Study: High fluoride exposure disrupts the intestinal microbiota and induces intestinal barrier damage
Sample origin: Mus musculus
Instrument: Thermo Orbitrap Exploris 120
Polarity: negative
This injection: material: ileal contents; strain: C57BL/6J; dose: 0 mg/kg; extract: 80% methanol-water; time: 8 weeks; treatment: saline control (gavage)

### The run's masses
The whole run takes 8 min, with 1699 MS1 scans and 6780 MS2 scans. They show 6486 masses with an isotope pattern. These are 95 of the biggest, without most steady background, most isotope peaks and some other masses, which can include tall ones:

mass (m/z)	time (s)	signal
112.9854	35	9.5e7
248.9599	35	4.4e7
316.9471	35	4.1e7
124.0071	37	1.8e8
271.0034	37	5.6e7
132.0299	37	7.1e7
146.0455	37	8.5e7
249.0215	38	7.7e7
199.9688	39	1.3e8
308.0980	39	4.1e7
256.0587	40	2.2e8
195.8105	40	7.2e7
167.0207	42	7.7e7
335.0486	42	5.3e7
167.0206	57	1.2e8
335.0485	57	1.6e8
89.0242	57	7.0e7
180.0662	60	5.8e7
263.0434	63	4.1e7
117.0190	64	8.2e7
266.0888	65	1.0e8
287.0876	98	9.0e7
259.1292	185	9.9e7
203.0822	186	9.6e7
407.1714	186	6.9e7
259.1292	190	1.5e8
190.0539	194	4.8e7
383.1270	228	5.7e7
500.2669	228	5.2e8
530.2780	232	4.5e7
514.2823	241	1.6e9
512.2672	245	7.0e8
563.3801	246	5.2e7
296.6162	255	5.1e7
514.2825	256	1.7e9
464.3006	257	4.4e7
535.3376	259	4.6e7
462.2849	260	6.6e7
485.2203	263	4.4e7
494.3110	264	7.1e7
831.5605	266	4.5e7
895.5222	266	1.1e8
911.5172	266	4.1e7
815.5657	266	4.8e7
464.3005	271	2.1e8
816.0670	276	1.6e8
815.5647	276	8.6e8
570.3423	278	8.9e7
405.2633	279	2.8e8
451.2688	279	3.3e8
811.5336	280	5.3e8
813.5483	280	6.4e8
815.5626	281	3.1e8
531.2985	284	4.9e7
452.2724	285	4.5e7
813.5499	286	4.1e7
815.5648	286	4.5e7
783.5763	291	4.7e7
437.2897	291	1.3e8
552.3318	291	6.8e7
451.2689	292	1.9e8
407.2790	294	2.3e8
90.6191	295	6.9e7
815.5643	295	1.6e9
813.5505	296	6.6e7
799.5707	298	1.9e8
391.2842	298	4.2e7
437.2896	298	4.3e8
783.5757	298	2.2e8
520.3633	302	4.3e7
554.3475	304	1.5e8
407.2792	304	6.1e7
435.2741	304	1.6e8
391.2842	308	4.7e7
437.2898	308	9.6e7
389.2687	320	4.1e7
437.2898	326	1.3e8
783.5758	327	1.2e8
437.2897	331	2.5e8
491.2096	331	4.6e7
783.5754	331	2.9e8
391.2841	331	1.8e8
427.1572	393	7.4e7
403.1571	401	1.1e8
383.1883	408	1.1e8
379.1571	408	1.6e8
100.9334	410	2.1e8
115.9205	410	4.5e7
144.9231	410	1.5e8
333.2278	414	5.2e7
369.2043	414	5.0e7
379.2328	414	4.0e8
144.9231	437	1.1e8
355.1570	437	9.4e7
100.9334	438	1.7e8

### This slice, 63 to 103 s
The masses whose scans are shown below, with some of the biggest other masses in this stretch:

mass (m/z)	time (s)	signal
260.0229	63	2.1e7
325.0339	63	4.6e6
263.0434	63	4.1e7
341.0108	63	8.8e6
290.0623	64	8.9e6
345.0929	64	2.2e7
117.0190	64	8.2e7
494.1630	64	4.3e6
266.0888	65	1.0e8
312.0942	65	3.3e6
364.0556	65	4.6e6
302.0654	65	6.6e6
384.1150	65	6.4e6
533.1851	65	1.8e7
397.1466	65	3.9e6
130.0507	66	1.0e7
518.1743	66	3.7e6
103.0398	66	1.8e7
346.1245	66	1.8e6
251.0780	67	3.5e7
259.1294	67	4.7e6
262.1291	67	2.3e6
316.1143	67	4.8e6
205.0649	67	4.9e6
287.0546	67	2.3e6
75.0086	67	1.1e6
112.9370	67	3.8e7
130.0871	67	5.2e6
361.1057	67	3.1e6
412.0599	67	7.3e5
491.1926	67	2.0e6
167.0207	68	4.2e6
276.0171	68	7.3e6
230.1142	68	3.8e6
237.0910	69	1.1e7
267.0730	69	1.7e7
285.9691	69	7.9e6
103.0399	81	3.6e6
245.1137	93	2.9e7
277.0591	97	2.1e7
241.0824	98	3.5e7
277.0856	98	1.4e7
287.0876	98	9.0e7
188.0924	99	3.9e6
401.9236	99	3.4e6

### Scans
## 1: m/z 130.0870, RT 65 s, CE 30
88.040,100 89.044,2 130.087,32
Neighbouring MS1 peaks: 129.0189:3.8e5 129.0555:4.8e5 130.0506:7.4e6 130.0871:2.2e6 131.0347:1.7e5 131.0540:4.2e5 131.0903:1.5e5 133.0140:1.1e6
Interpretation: The ion is C6H12NO2-. May be an in-source fragment. Confidence 0.99.
Fragment ions:
88.040 = C3H6NO2- (loss of C3H6)
130.087 = C6H12NO2- (precursor)

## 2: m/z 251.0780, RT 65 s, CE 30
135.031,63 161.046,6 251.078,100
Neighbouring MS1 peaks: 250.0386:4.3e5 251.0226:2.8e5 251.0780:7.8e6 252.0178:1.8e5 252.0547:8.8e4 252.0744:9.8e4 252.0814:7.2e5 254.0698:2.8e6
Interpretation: [M-H]- of C10H12N4O4, probably Deoxyinosine, O=c1[nH]cnc2c1ncn2C1CC(O)C(CO)O1. Confidence 0.75.
Ranked candidates for C10H12N4O4 [M-H]-:
Deoxyinosine, O=c1[nH]cnc2c1ncn2C1CC(O)C(CO)O1 (75%)
not listed (25%)
Fragment ions:
135.031 = C5H3N4O-
161.046 = C7H5N4O- (loss of C3H6O3)
251.078 = C10H11N4O4- (precursor)

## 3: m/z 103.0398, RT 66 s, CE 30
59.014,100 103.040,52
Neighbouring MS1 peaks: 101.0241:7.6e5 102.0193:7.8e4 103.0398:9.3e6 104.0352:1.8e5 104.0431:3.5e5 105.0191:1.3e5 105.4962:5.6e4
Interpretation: The ion is C4H7O3-. Confidence 1.00.
Fragment ions:
59.014 = C2H3O2- (loss of C2H4O)
103.040 = C4H7O3- (precursor)

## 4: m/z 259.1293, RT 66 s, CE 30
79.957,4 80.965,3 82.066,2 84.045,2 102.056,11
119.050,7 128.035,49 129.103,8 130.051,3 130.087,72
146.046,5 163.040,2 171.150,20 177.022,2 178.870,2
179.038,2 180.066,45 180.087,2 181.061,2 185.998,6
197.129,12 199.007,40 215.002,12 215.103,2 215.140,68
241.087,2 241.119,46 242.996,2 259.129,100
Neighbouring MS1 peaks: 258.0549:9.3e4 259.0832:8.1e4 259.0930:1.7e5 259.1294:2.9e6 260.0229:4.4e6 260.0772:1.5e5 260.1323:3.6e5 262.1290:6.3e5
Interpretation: Tentatively Leu-Glu, CC(C)CC(N)C(=O)NC(CCC(=O)O)C(=O)O or a related isomer (C11H20N2O5, [M-H]-). Confidence 0.66.
Ranked candidates for C11H20N2O5 [M-H]-:
Leu-Glu, CC(C)CC(N)C(=O)NC(CCC(=O)O)C(=O)O (10%)
Isoleucylglutamate, CCC(C)C(N)C(=O)NC(CCC(=O)O)C(=O)O (7%)
not listed (83%)
Fragment ions:
102.056 = C4H8NO2-
119.050 = C8H7O-
128.035 = C5H6NO3-
129.103 = C6H13N2O-
130.051 = C5H8NO3-
130.087 = C6H12NO2-
146.046 = C5H8NO4-
171.150 = C9H19N2O- (loss of C2O4)
180.066 = C9H10NO3-
197.129 = C10H17N2O2- (loss of CH2O3)
215.140 = C10H19N2O3- (loss of CO2)
241.119 = C11H17N2O4- (loss of H2O)
259.129 = C11H19N2O5- (precursor)

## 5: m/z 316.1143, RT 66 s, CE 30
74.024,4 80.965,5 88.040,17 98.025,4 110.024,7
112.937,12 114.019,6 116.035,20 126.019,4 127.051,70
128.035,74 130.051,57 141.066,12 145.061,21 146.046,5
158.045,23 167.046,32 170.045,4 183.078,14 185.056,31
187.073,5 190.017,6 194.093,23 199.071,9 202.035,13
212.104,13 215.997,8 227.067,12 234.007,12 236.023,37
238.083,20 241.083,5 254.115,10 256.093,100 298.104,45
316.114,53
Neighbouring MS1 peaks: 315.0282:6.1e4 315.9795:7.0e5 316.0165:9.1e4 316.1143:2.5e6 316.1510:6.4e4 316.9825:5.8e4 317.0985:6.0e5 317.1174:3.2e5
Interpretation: The ion is C12H18N3O7-. Confidence 1.00.
Fragment ions:
74.024 = C2H4NO2-
88.040 = C3H6NO2-
98.025 = C4H4NO2-
110.024 = C5H4NO2-
114.019 = C4H4NO3-
116.035 = C4H6NO3-
126.019 = C5H4NO3-
127.051 = C5H7N2O2-
128.035 = C5H6NO3-
130.051 = C5H8NO3-
141.066 = C6H9N2O2-
145.061 = C5H9N2O3-
146.046 = C5H8NO4-
158.045 = C6H8NO4-
167.046 = C7H7N2O3-
170.045 = C7H8NO4-
183.078 = C8H11N2O3-
185.056 = C7H9N2O4-
187.073 = C7H11N2O4-
194.093 = C9H12N3O2-
202.035 = C7H8NO6-
212.104 = C9H14N3O3-
227.067 = C9H11N2O5- (loss of C3H7NO2)
238.083 = C10H12N3O4- (loss of C2H6O3)
241.083 = C10H13N2O5- (loss of C2H5NO2)
254.115 = C11H16N3O4- (loss of CH2O3)
256.093 = C10H14N3O5- (loss of C2H4O2)
298.104 = C12H16N3O6- (loss of H2O)
316.114 = C12H18N3O7- (precursor)

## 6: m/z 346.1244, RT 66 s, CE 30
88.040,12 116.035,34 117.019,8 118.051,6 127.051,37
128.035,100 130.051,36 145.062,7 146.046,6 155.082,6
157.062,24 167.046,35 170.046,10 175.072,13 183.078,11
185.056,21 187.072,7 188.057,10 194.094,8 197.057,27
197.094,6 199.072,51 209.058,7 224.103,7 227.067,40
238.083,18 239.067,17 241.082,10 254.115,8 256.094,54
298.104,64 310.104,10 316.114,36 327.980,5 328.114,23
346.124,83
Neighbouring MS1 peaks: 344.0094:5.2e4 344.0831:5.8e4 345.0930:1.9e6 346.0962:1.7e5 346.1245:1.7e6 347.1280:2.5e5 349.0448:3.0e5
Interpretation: Likely formula C13H21N3O8 ([M-H]-, ion C13H20N3O8-). Confidence 0.97.
Ranked candidates for C13H21N3O8 [M-H]-:
CC(=O)NC(CCC(=O)O)C(=O)NC(CO)C(=O)NC(C)C(=O)O (in silico) (18%)
not listed (82%)
Fragment ions:
88.040 = C3H6NO2-
116.035 = C4H6NO3-
117.019 = C4H5O4-
118.051 = C4H8NO3-
127.051 = C5H7N2O2-
128.035 = C5H6NO3-
130.051 = C5H8NO3-
145.062 = C5H9N2O3-
146.046 = C5H8NO4-
155.082 = C7H11N2O2-
157.062 = C6H9N2O3-
167.046 = C7H7N2O3-
170.046 = C7H8NO4-
175.072 = C6H11N2O4-
183.078 = C8H11N2O3-
185.056 = C7H9N2O4-
187.072 = C7H11N2O4-
188.057 = C7H10NO5-
194.094 = C9H12N3O2-
197.057 = C8H9N2O4-
197.094 = C9H13N2O3-
199.072 = C8H11N2O4-
224.103 = C10H14N3O3-
227.067 = C9H11N2O5-
238.083 = C10H12N3O4-
239.067 = C10H11N2O5-
241.082 = C10H13N2O5-
254.115 = C11H16N3O4- (loss of C2H4O4)
256.094 = C10H14N3O5- (loss of C3H6O3)
298.104 = C12H16N3O6- (loss of CH4O2)
310.104 = C13H16N3O6- (loss of 2 H2O)
316.114 = C12H18N3O7- (loss of CH2O)
328.114 = C13H18N3O7- (loss of H2O)
346.124 = C13H20N3O8- (precursor)

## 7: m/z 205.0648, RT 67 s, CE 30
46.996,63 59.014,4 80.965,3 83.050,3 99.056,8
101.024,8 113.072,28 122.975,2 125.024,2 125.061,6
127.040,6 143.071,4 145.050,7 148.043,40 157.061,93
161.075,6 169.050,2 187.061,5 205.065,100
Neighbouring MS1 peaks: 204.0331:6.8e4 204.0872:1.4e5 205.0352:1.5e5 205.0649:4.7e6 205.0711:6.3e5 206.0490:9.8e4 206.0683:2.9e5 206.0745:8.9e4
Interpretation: The ion is C7H13N2O3S-. Confidence 1.00. Class: Carboxylic acids and derivatives.
Fragment ions:
46.996 = CH3S-
59.014 = C2H3O2-
99.056 = C4H7N2O-
101.024 = C4H5O3-
113.072 = C5H9N2O- (loss of C2H4O2S)
125.061 = C7H9O2- (loss of H4N2OS)
127.040 = C6H7O3- (loss of CH6N2S)
143.071 = C7H11O3- (loss of H2N2S)
148.043 = C5H10NO2S- (loss of C2H3NO)
157.061 = C6H9N2O3- (loss of CH4S)
161.075 = C6H13N2OS- (loss of CO2)
205.065 = C7H13N2O3S- (precursor)

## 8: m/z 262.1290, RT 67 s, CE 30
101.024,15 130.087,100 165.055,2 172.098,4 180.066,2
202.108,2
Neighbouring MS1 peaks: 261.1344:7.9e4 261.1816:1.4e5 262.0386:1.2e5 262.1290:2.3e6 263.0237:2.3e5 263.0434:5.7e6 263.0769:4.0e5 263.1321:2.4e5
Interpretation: Likely formula C11H21NO6 ([M-H]-, ion C11H20NO6-). Confidence 0.99.
Ranked candidates for C11H21NO6 [M-H]-:
CC(C)CC(NCC(=O)C(O)C(O)CO)C(=O)O (17%)
CCC(C)C(NCC(=O)C(O)C(O)CO)C(=O)O (5%)
not listed (78%)
Fragment ions:
101.024 = C4H5O3-
130.087 = C6H12NO2-
172.098 = C8H14NO3- (loss of C3H6O3)

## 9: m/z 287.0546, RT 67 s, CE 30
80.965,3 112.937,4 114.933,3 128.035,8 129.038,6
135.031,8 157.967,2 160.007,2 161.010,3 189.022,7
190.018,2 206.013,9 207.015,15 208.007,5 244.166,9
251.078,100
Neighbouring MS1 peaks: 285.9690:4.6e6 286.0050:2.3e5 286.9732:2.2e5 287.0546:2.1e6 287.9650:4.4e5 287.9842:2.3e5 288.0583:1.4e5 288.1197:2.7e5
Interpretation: Comes out with scan 2, and the two masses fit one molecule, C10H12N4O4, as [M-H]- there and [M+Cl]- here. Tentatively Deoxyinosine, O=c1[nH]cnc2c1ncn2C1CC(O)C(CO)O1 or a related isomer (C10H12N4O4, [M+Cl]-). This ion alone may not settle the call. Confidence 0.60.
Fragment ions:
128.035 = C5H6NO3-
135.031 = C5H3N4O-
206.013 = C9H5ClN3O-
251.078 = C10H11N4O4- (loss of HCl)

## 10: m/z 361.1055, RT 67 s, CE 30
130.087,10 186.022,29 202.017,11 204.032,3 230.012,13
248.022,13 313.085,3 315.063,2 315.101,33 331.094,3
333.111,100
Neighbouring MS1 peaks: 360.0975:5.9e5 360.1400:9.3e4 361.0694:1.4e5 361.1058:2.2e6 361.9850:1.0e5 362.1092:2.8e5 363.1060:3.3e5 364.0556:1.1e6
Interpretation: Precursor loses CO to 333.111, CH2O2 to 315.101.

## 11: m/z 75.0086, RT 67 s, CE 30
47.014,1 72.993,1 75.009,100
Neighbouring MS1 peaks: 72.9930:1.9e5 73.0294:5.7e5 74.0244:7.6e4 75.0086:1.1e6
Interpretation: Ion formula probably C2H3O3-. May be an in-source fragment.

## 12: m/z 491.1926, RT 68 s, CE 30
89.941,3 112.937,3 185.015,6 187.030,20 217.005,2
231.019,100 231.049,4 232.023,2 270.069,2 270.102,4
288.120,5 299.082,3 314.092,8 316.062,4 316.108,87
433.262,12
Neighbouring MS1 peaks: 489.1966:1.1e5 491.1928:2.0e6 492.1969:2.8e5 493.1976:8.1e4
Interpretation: Formula candidates: C26H27N4O6-, score 0.35.

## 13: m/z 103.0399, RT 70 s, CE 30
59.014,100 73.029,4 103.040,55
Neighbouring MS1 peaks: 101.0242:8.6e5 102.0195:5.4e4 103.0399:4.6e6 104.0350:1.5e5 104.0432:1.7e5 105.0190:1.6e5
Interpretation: The ion is C4H7O3-. Confidence 1.00.
Fragment ions:
59.014 = C2H3O2- (loss of C2H4O)
103.040 = C4H7O3- (precursor)

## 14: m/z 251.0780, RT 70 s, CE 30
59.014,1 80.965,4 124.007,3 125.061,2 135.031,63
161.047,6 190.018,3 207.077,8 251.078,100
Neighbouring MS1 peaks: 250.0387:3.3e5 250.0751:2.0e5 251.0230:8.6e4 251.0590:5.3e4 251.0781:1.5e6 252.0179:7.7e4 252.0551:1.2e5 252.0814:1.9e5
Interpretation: The ion is C10H11N4O4-. Confidence 1.00.
Fragment ions:
135.031 = C5H3N4O-
161.047 = C7H5N4O- (loss of C3H6O3)
251.078 = C10H11N4O4- (precursor)

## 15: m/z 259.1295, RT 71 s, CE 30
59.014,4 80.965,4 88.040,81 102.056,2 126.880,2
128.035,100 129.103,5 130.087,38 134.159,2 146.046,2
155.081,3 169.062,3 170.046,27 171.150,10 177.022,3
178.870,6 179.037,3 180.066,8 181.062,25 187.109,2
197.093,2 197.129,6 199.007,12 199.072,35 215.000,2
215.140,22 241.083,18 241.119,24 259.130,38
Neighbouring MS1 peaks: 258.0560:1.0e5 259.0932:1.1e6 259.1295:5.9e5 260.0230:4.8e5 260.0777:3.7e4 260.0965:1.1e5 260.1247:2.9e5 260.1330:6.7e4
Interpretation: The ion is C11H19N2O5-. Confidence 1.00.
Fragment ions:
59.014 = C2H3O2-
88.040 = C3H6NO2-
128.035 = C5H6NO3-
129.103 = C6H13N2O-
130.087 = C6H12NO2-
170.046 = C7H8NO4- (loss of C4H11NO)
171.150 = C9H19N2O- (loss of C2O4)
180.066 = C9H10NO3-
181.062 = C8H9N2O3-
197.129 = C10H17N2O2- (loss of CH2O3)
199.072 = C8H11N2O4- (loss of C3H8O)
215.140 = C10H19N2O3- (loss of CO2)
241.119 = C11H17N2O4- (loss of H2O)
259.130 = C11H19N2O5- (precursor)

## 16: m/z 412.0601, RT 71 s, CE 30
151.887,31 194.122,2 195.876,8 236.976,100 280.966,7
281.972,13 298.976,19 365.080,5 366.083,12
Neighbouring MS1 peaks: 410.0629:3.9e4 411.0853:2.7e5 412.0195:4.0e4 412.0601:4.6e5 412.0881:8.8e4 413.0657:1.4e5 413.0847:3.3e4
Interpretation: Likely inorganic or metal-containing ion. Confidence 0.80.

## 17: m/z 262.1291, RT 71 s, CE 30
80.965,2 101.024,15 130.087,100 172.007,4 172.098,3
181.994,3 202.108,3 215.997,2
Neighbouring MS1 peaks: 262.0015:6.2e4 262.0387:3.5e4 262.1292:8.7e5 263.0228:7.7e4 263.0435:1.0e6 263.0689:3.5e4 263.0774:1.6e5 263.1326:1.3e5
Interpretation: Likely formula C11H21NO6 ([M-H]-, ion C11H20NO6-). Confidence 0.98.
Ranked candidates for C11H21NO6 [M-H]-:
CC(C)CC(NCC(=O)C(O)C(O)CO)C(=O)O (17%)
CCC(C)C(NCC(=O)C(O)C(O)CO)C(=O)O (5%)
not listed (78%)
Fragment ions:
101.024 = C4H5O3-
130.087 = C6H12NO2-

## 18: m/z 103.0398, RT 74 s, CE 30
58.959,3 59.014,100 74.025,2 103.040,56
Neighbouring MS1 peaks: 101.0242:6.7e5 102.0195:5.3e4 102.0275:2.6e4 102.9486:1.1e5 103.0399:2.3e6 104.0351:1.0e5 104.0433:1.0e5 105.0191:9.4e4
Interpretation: The ion is C4H7O3-. Confidence 1.00.
Fragment ions:
59.014 = C2H3O2- (loss of C2H4O)
103.040 = C4H7O3- (precursor)

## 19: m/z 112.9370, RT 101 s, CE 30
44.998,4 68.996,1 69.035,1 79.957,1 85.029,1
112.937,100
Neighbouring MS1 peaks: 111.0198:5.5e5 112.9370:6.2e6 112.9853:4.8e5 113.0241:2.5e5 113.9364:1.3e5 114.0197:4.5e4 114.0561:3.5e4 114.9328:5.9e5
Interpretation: No confident match or formula.

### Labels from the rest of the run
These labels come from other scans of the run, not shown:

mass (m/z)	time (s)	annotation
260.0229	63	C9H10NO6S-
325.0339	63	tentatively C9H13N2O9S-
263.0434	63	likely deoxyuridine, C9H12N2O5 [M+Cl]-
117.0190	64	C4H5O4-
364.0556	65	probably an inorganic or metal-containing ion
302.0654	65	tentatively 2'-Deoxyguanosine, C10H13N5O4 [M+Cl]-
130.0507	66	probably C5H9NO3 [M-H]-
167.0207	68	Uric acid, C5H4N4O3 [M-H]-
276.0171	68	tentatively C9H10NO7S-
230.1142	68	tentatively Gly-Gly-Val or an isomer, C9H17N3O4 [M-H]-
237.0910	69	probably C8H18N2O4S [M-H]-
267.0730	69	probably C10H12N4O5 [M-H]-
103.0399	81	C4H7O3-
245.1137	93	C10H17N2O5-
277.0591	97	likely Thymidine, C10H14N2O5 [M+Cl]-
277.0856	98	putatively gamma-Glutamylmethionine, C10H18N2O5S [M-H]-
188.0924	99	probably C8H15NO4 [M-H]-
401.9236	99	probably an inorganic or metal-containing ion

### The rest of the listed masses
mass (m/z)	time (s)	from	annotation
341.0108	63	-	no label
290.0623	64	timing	probably [M+NO3]- of the molecule that gives 263.0434 (likely deoxyuridine)
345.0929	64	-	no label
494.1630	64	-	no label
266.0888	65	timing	probably [M-H]- of the molecule that gives 302.0654 (tentatively 2'-Deoxyguanosine)
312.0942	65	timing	probably [M+HCOO]- of the molecule that gives 302.0654 (tentatively 2'-Deoxyguanosine)
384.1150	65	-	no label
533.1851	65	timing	probably [2M-H]- of the molecule that gives 302.0654 (tentatively 2'-Deoxyguanosine)
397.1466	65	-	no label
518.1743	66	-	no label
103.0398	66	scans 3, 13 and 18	C4H7O3-
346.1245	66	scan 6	probably C13H21N3O8 [M-H]-
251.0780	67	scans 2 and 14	likely Deoxyinosine, C10H12N4O4 [M-H]-
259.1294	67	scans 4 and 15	tentatively Leu-Glu or an isomer, C11H20N2O5 [M-H]-
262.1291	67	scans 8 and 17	probably C11H21NO6 [M-H]-
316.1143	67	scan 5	C12H18N3O7-
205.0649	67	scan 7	C7H13N2O3S-
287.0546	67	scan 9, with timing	probably [M+Cl]- of the molecule that gives 251.0780 (likely Deoxyinosine)
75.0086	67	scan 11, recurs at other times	tentatively C2H3O3- (perhaps background, or a peak's tail)
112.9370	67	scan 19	no label
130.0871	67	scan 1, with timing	C6H12NO2-, probably an in-source fragment of the molecule that gives 259.1294 (tentatively Leu-Glu or an isomer)
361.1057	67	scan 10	no label
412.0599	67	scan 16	probably an inorganic or metal-containing ion
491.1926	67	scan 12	no label
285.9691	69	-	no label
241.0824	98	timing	probably [M-H]- of the molecule that gives 277.0591 (likely Thymidine)
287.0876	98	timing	probably [M+HCOO]- of the molecule that gives 277.0591 (likely Thymidine)

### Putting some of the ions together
- At 63 s, 2 masses probably come from one molecule, likely deoxyuridine (C9H12N2O5): 263.0434 [M+Cl]- and 290.0623 [M+NO3]-.
- At 65 s, 4 masses probably come from one molecule, tentatively 2'-Deoxyguanosine (C10H13N5O4): 302.0654 [M+Cl]-, 266.0888 [M-H]-, 312.0942 [M+HCOO]- and 533.1851 [2M-H]-.
- At 67 s, 2 masses probably come from one molecule, likely Deoxyinosine (C10H12N4O4): 251.0780 [M-H]- and 287.0546 [M+Cl]-.
- At 67 s, 2 masses probably come from one molecule, tentatively Leu-Glu or an isomer (C11H20N2O5): 259.1294 [M-H]- and 130.0871 fragment.
- At 97 s, 3 masses probably come from one molecule, likely Thymidine (C10H14N2O5): 277.0591 [M+Cl]-, 241.0824 [M-H]- and 287.0876 [M+HCOO]-.